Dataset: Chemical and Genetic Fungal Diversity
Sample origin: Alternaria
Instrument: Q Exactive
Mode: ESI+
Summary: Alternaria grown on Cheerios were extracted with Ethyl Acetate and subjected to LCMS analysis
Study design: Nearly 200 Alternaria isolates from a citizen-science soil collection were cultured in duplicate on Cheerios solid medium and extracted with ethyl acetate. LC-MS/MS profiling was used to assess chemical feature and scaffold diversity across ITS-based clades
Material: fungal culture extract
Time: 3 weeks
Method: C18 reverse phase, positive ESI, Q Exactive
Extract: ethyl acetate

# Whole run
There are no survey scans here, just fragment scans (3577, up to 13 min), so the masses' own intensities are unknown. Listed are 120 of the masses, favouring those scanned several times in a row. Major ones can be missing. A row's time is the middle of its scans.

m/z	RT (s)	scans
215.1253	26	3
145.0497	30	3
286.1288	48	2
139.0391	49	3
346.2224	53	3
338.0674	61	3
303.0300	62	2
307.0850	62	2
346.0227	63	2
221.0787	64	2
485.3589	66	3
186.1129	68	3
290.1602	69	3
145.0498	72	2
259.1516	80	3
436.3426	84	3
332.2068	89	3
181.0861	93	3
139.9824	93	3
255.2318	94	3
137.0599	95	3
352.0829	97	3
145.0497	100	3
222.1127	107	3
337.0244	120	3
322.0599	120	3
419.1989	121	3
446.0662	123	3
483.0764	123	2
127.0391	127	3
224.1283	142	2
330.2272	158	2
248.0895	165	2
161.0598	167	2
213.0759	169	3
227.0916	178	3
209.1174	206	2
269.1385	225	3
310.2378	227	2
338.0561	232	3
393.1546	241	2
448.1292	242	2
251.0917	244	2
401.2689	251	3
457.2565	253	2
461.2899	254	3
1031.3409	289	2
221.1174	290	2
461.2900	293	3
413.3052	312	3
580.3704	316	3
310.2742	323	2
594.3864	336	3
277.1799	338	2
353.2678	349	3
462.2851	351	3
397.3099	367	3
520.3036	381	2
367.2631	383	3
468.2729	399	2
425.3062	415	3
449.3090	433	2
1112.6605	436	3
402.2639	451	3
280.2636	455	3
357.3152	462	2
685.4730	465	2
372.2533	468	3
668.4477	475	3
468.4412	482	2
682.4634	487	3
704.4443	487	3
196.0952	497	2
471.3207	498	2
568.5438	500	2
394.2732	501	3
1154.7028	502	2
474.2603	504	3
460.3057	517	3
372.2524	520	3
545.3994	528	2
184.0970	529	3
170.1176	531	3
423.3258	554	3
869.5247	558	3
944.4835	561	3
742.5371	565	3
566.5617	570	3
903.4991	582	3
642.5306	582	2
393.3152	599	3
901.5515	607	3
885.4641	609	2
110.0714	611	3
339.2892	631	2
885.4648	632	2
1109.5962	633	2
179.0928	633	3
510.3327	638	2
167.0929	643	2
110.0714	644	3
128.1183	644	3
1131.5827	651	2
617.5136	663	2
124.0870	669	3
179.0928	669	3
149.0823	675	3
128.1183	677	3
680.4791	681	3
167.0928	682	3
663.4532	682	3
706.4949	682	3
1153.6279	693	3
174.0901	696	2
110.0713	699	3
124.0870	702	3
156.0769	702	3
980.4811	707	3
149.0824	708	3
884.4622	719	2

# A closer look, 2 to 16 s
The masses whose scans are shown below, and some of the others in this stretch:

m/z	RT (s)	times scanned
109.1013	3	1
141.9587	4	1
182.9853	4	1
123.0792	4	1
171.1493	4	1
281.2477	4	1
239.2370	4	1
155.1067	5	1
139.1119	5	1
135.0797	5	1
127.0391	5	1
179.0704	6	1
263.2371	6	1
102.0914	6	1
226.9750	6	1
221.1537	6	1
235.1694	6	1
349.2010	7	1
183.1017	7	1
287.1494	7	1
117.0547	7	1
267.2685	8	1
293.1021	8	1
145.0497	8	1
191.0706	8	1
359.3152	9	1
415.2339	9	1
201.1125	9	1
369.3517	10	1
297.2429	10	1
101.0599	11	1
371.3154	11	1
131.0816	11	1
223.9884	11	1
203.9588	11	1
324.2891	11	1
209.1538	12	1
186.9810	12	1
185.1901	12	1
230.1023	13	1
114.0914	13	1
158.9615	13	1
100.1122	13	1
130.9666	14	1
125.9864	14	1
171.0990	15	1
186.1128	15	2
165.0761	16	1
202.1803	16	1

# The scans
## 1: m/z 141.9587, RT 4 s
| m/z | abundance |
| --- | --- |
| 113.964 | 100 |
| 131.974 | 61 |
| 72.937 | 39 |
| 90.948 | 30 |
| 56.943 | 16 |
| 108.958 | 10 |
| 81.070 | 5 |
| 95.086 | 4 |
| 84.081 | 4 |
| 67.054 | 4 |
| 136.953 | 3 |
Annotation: Reads as inorganic or metal-containing ion. (p = 0.80)

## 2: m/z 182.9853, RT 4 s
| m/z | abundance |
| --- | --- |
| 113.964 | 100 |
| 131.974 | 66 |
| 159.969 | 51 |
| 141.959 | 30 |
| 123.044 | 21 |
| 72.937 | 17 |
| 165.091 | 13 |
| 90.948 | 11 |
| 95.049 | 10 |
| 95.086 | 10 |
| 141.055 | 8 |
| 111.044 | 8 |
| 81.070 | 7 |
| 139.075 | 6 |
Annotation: Likely iron adduct ion: FeC5H7N2O2+. This scan alone may not settle the call. (p = 0.92)

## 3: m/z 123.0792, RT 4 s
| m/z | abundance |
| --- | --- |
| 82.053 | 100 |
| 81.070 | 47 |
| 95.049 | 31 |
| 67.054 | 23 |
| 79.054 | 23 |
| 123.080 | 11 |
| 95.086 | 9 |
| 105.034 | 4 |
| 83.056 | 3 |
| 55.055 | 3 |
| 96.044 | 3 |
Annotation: The ion is C8H11O+. (p = 0.92).
Peaks:
  123.080 = C8H11O+ (precursor)
  95.086 = C7H11+ loss of CO
  95.049 = C6H7O+ loss of C2H4
  81.070 = C6H9+ loss of C2H2O
  79.054 = C6H7+ loss of C2H4O
  67.054 = C5H7+ loss of C3H4O

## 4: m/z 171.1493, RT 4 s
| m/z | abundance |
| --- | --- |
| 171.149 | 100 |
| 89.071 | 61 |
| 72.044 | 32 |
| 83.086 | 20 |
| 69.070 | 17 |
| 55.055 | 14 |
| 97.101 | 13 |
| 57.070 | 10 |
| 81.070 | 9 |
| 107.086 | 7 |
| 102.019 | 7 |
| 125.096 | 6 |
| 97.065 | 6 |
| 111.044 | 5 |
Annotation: Ion C9H19N2O+, likely [M+H]+ of C9H18N2O; structure open. This scan alone may not settle the call. (p = 0.86).
Structure candidates for C9H18N2O [M+H]+, most likely first:
  3-Cyclohexyl-1,1-dimethylurea, CN(C)C(=O)NC1CCCCC1: 0.36
  other: 0.64
Peaks:
  171.149 = C9H19N2O+ (precursor)
  125.096 = C8H13O+ loss of CH6N2
  107.086 = C8H11+
  97.101 = C7H13+ loss of C2H6N2O
  97.065 = C6H9O+ loss of C3H10N2
  89.071 = C3H9N2O+ loss of C6H10
  83.086 = C6H11+ loss of C3H8N2O
  81.070 = C6H9+ loss of C3H10N2O
  72.044 = C3H6NO+ loss of C6H13N
  69.070 = C5H9+ loss of C4H10N2O
  57.070 = C4H9+ loss of C5H10N2O
  55.055 = C4H7+ loss of C5H12N2O

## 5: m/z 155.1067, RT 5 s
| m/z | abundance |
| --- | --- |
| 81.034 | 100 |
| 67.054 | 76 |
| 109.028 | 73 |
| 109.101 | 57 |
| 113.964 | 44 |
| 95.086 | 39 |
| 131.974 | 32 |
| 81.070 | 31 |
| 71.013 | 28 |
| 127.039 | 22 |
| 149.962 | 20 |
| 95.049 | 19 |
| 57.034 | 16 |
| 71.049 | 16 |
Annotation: Ion C9H15O2+, likely [M+H]+ of C9H14O2; structure open. (p = 0.74).
Peaks:
  109.101 = C8H13+ loss of CH2O2
  95.086 = C7H11+ loss of C2H4O2
  95.049 = C6H7O+ loss of C3H8O
  81.070 = C6H9+ loss of C3H6O2
  81.034 = C5H5O+ loss of C4H10O
  71.049 = C4H7O+ loss of C5H8O
  71.013 = C3H3O2+ loss of C6H12
  67.054 = C5H7+ loss of C4H8O2
  57.034 = C3H5O+ loss of C6H10O

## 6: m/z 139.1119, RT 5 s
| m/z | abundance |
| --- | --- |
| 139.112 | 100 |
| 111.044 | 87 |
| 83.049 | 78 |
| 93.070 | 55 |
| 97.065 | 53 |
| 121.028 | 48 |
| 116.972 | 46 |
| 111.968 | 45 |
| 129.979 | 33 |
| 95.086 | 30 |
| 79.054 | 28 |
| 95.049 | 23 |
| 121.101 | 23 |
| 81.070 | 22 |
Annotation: The ion is C9H15O+. (p = 1.00).
Structure candidates for C9H14O [M+H]+, most likely first:
  2,4-Nonadienal, CCCCC=CC=CC=O: 0.25
  other: 0.75
Peaks:
  139.112 = C9H15O+ (precursor)
  121.101 = C9H13+ loss of H2O
  97.065 = C6H9O+ loss of C3H6
  95.086 = C7H11+ loss of C2H4O
  95.049 = C6H7O+ loss of C3H8
  93.070 = C7H9+ loss of C2H6O
  83.049 = C5H7O+ loss of C4H8
  81.070 = C6H9+ loss of C3H6O
  79.054 = C6H7+ loss of C3H8O

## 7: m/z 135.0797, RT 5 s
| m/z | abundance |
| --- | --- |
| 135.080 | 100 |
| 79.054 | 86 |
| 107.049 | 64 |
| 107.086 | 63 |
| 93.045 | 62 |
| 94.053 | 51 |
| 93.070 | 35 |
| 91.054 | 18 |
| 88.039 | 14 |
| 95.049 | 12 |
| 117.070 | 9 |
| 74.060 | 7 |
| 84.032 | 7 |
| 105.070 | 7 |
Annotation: Mass differences fit CO to 107.086, C2H4 to 107.049, C2H2O to 93.070. By mass alone: 117.070 C9H9+, 107.086 C8H11+, 107.049 C7H7O+, 105.070 C8H9+, 95.049 C6H7O+, 93.070 C7H9+, 93.045 C5H5N2+, 91.054 C7H7+, 79.054 C6H7+. Possible markers: 91.054 (benzyl or tropylium). No formula scored well. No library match.

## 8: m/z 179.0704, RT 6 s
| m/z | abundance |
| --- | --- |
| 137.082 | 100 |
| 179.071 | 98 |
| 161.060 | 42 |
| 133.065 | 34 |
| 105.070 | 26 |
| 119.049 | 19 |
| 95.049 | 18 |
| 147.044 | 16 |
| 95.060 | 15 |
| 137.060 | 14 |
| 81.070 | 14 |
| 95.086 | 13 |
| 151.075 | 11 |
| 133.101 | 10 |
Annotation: Ion C10H11O3+, likely [M+H]+ of C10H10O3; structure open. (p = 0.84).
Peaks:
  179.071 = C10H11O3+ (precursor)
  161.060 = C10H9O2+ loss of H2O
  151.075 = C9H11O2+ loss of CO
  147.044 = C9H7O2+ loss of CH4O
  137.060 = C8H9O2+ loss of C2H2O
  133.065 = C9H9O+ loss of CH2O2
  119.049 = C8H7O+ loss of C2H4O2
  105.070 = C8H9+ loss of C2H2O3
  95.086 = C7H11+ loss of C3O3
  95.049 = C6H7O+ loss of C4H4O2
  81.070 = C6H9+ loss of C4H2O3

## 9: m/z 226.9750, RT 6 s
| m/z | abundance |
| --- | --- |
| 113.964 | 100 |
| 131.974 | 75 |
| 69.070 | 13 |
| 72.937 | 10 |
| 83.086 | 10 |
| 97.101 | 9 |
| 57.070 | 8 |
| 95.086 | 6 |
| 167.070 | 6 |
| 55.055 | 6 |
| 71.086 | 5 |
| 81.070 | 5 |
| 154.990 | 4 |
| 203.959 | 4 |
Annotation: Likely iron adduct ion: FeC6H7N2O4+. (p = 0.68)

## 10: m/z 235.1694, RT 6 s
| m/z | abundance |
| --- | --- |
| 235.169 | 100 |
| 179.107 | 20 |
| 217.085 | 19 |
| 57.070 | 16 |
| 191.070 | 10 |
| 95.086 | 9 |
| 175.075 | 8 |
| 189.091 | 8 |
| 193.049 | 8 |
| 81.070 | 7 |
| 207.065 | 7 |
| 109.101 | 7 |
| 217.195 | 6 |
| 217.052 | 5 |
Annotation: Ion C15H23O2+, likely [M+H]+ of C15H22O2; structure open. (p = 0.89).
Structure candidates for C15H22O2 [M+H]+, most likely first:
  3,5-Ditert-butyl-4-hydroxybenzaldehyde, CC(C)(C)c1cc(C=O)cc(C(C)(C)C)c1O: 0.36
  3,5-Di-tert-butylsalicylaldehyde, CC(C)(C)c1cc(C=O)c(O)c(C(C)(C)C)c1: 0.19
  3,5-Di-tert-butylbenzoic acid, CC(C)(C)c1cc(C(=O)O)cc(C(C)(C)C)c1: 0.04
  other: 0.41
Peaks:
  235.169 = C15H23O2+ (precursor)
  179.107 = C11H15O2+ loss of C4H8
  109.101 = C8H13+ loss of C7H10O2
  95.086 = C7H11+ loss of C8H12O2
  81.070 = C6H9+ loss of C9H14O2
  57.070 = C4H9+ loss of C11H14O2

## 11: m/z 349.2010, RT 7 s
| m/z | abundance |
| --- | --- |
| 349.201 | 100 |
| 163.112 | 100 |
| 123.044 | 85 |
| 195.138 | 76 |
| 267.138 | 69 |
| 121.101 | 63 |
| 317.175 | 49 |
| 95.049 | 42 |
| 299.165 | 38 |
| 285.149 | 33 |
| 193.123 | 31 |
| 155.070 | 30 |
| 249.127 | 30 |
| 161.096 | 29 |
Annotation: The ion is C20H29O5+. (p = 0.99).
Peaks:
  349.201 = C20H29O5+ (precursor)
  317.175 = C19H25O4+ loss of CH4O
  299.165 = C19H23O3+
  285.149 = C18H21O3+
  267.138 = C18H19O2+
  249.127 = C18H17O+
  195.138 = C12H19O2+ loss of C8H10O3
  193.123 = C12H17O2+ loss of C8H12O3
  163.112 = C11H15O+ loss of C9H14O4
  161.096 = C11H13O+ loss of C9H16O4
  155.070 = C8H11O3+ loss of C12H18O2
  123.044 = C7H7O2+
  121.101 = C9H13+
  95.049 = C6H7O+

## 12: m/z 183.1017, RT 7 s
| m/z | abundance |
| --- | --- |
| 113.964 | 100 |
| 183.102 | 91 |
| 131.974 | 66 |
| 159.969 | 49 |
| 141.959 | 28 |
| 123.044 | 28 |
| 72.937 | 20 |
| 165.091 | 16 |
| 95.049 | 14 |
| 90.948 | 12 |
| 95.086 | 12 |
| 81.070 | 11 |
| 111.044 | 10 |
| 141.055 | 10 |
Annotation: Ion C10H15O3+, likely [M+H]+ of C10H14O3; structure open. Much of the strong signal is not assigned to this ion.

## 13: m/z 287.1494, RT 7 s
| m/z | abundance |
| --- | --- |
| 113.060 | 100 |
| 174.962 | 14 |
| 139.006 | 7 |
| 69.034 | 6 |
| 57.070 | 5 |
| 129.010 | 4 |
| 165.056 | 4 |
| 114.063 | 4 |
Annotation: Tentatively C=C(C)C(=O)OCCOCCOCCOC(=O)C(=C)C (C14H22O6, [M+H]+). (p = 0.53).
Structure candidates for C14H22O6 [M+H]+, most likely first:
  C=C(C)C(=O)OCCOCCOCCOC(=O)C(=C)C: 0.53
  other: 0.47
Peaks:
  113.060 = C6H9O2+ loss of C8H14O4
  69.034 = C4H5O+
  57.070 = C4H9+

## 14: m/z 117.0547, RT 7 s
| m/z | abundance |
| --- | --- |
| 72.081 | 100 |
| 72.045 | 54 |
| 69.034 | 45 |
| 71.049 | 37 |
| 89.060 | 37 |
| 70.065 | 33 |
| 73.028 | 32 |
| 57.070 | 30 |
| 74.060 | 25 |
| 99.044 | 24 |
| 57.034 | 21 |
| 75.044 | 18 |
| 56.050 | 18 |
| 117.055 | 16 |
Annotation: Mass differences fit H2O to 99.044, CO to 89.060, CH2O2 to 71.049, C2H4O2 to 57.034. By mass alone: 99.044 C5H7O2+, 89.060 C4H9O2+, 75.044 C3H7O2+, 73.028 C3H5O2+, 72.045 C3H6NO+, 71.049 C4H7O+, 69.034 C4H5O+, 57.070 C4H9+, 57.034 C3H5O+, 56.050 C3H6N+. Possible markers: 89.060 (polyethylene glycol unit). No formula scored well. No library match.

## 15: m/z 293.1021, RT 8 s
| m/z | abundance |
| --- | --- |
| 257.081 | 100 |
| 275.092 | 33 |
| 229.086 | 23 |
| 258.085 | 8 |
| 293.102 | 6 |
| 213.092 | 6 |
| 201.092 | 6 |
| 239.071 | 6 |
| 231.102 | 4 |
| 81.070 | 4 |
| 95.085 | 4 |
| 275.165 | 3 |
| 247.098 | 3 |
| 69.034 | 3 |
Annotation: C15H16O6, [M+H]+: Altenuene or an isomer (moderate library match). COc1cc(O)c2c(c1)C1=CC(O)C(O)CC1(C)OC2=O.
Peaks:
  293.102 = C15H17O6+ (precursor)
  275.092 = C15H15O5+ loss of H2O
  257.081 = C15H13O4+ loss of 2 H2O
  239.071 = C15H11O3+ loss of 3 H2O
  231.102 = C14H15O3+ loss of CH2O3
  229.086 = C14H13O3+ loss of CH2O2 + H2O
  213.092 = C14H13O2+ loss of CH4O4
  201.092 = C13H13O2+ loss of C2H4O4
  69.034 = C4H5O+

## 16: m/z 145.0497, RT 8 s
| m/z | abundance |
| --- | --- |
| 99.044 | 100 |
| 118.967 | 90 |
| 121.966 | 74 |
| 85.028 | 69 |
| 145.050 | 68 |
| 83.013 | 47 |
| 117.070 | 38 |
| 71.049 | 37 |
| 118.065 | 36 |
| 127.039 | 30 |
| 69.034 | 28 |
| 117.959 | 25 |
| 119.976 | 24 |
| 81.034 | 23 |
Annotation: The ion is C6H9O4+.

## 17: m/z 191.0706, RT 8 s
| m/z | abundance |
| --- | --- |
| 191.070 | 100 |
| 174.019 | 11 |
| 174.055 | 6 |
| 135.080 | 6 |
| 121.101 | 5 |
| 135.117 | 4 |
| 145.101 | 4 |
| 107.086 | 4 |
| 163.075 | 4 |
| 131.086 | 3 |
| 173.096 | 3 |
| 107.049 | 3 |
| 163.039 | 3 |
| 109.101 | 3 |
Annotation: The ion is C11H11O3+. Possibly formed in the source.

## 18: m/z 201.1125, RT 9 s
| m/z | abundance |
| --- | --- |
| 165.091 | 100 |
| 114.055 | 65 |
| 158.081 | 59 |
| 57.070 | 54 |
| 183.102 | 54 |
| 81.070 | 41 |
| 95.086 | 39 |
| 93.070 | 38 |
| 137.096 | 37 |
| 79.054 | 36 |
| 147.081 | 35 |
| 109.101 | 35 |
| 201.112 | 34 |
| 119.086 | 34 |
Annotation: Ion C10H17O4+, likely [M+H]+ of C10H16O4; structure open. (p = 0.84).
Peaks:
  201.112 = C10H17O4+ (precursor)
  183.102 = C10H15O3+ loss of H2O
  165.091 = C10H13O2+ loss of 2 H2O
  147.081 = C10H11O+ loss of 3 H2O
  137.096 = C9H13O+ loss of CH2O2 + H2O
  119.086 = C9H11+
  109.101 = C8H13+ loss of C2H4O4
  95.086 = C7H11+ loss of C3H6O4
  93.070 = C7H9+ loss of C3H8O4
  81.070 = C6H9+ loss of C4H8O4
  79.054 = C6H7+ loss of C4H10O4
  57.070 = C4H9+ loss of C6H8O4

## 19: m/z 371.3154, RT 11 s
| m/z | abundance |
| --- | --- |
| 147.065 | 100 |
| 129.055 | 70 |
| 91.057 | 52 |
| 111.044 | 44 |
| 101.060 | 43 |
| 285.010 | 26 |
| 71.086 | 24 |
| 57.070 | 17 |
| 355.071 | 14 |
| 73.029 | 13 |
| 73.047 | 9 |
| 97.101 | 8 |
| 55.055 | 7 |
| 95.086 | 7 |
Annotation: Tentatively Di(2-ethylhexyl) adipate, CCCCC(CC)COC(=O)CCCCC(=O)OCC(CC)CCCC (C22H42O4, [M+H]+). (p = 0.62).
Structure candidates for C22H42O4 [M+H]+, most likely first:
  Di(2-ethylhexyl) adipate, CCCCC(CC)COC(=O)CCCCC(=O)OCC(CC)CCCC: 0.62
  Dioctyl adipate, CCCCCCCCOC(=O)CCCCC(=O)OCCCCCCCC: 0.07
  other: 0.31
Peaks:
  147.065 = C6H11O4+
  129.055 = C6H9O3+
  111.044 = C6H7O2+
  101.060 = C5H9O2+
  97.101 = C7H13+
  95.086 = C7H11+
  73.029 = C3H5O2+
  71.086 = C5H11+
  57.070 = C4H9+
  55.055 = C4H7+

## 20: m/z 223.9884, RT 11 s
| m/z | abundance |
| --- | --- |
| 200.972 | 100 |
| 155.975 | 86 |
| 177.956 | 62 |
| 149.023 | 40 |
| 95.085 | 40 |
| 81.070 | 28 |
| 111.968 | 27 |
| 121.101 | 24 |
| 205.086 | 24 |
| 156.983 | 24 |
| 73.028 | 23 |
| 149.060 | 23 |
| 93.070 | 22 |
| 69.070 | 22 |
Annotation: Likely iron adduct ion: FeC7H8N2O3+. This scan alone may not settle the call. (p = 0.91)

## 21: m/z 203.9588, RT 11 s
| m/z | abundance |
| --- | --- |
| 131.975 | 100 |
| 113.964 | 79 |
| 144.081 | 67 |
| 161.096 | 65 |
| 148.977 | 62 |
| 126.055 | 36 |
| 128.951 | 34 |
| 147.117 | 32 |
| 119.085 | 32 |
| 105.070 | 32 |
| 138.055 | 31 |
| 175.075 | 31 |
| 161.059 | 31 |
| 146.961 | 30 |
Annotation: Likely iron adduct ion: FeC4H6NO5+. (p = 0.82)

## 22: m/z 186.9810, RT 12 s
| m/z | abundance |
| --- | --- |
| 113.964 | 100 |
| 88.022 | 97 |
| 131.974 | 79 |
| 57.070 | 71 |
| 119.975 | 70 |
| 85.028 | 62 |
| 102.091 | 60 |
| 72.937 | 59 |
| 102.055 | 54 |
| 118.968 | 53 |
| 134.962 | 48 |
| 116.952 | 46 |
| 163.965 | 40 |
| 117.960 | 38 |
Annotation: Reads as inorganic or metal-containing ion. (p = 0.80)

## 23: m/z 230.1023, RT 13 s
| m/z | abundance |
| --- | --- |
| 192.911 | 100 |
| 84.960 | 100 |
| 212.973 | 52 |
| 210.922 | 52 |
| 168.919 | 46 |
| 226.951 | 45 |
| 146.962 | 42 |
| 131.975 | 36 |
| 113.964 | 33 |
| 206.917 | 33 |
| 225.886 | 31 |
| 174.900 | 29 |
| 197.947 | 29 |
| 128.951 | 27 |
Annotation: The ion is C10H16NO5+. This scan alone may not settle the call. Much of the strong signal is not assigned to this ion.

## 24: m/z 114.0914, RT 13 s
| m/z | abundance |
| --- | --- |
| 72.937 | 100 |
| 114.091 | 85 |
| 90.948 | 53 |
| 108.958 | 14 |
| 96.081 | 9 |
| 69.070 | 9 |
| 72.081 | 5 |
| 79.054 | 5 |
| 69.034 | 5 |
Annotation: Best ion formula, uncertain: C6H12NO+. Much of the strong signal is not assigned to this ion.

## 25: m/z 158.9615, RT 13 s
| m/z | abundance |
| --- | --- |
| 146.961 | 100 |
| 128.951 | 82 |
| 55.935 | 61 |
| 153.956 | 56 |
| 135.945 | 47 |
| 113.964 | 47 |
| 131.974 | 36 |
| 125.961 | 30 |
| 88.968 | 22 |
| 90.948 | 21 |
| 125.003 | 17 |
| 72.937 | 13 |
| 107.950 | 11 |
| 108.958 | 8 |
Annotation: Reads as salt cluster ion. (p = 0.80)

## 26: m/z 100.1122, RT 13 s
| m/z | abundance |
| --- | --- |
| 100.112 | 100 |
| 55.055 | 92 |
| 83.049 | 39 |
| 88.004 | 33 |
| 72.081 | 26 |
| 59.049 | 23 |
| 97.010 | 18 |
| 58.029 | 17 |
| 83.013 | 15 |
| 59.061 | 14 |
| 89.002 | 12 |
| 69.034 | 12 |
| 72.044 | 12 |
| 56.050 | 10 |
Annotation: Ion C6H14N+, likely [M+H]+ of C6H13N; structure open.

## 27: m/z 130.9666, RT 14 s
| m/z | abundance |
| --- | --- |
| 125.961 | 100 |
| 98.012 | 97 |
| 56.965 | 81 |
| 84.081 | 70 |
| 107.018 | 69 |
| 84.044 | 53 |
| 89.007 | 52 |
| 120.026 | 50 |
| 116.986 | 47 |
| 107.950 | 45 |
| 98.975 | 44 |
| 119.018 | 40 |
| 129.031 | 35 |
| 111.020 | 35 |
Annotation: Likely iron adduct ion: FeC2H5NO2+. This scan alone may not settle the call. (p = 0.95)

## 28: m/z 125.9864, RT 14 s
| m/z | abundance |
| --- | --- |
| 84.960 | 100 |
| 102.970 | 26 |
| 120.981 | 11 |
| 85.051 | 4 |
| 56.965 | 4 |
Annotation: Likely calcium adduct ion: CaC3H4NO2+. (p = 0.65)

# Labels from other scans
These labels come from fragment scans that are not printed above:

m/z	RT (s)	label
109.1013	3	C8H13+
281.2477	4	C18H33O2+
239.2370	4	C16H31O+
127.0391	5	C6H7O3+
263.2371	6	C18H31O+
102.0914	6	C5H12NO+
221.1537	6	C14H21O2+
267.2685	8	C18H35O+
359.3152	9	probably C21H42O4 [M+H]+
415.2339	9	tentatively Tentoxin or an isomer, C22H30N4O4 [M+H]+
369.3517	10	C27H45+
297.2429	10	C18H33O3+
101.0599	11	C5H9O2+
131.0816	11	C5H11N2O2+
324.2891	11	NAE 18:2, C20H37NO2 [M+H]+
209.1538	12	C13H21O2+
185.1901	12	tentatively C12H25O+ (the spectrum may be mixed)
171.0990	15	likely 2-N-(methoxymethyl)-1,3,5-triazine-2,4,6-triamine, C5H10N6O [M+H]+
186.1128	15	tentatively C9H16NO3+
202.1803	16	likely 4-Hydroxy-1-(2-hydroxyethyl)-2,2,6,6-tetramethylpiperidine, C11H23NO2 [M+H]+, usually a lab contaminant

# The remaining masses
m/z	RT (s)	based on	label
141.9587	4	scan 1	probably an inorganic or metal-containing ion
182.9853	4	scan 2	probably an iron adduct ion
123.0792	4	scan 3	C8H11O+
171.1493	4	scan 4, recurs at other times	probably C9H18N2O [M+H]+ (perhaps background, or a peak's tail)
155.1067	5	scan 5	probably C9H14O2 [M+H]+
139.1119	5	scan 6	C9H15O+
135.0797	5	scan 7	no label
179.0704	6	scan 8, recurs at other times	probably C10H10O3 [M+H]+ (perhaps background, or a peak's tail)
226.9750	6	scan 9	probably an iron adduct ion
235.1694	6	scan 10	probably C15H22O2 [M+H]+
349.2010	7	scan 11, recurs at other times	C20H29O5+ (perhaps background, or a peak's tail)
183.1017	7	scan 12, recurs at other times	probably C10H14O3 [M+H]+ (the spectrum may be mixed) (perhaps background, or a peak's tail)
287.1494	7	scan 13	tentatively C=C(C)C(=O)OCCOCCOCCOC(=O)C(=C)C, C14H22O6 [M+H]+, usually a lab contaminant
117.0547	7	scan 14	no label
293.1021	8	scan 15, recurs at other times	tentatively Altenuene or an isomer, C15H16O6 [M+H]+ (perhaps background, or a peak's tail)
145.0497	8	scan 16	probably C6H9O4+
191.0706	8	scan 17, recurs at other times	probably C11H11O3+ (perhaps background, or a peak's tail)
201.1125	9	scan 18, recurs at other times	probably C10H16O4 [M+H]+ (perhaps background, or a peak's tail)
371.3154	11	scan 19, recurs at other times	tentatively Di(2-ethylhexyl) adipate, C22H42O4 [M+H]+, usually a lab contaminant (perhaps background, or a peak's tail)
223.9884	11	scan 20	probably an iron adduct ion
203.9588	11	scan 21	probably an iron adduct ion
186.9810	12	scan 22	probably an inorganic or metal-containing ion
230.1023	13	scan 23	probably C10H16NO5+ (the spectrum may be mixed)
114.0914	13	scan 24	tentatively C6H12NO+ (the spectrum may be mixed)
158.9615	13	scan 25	probably a salt cluster ion
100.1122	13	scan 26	probably C6H13N [M+H]+
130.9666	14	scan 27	probably an iron adduct ion
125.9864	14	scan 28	probably a calcium adduct ion
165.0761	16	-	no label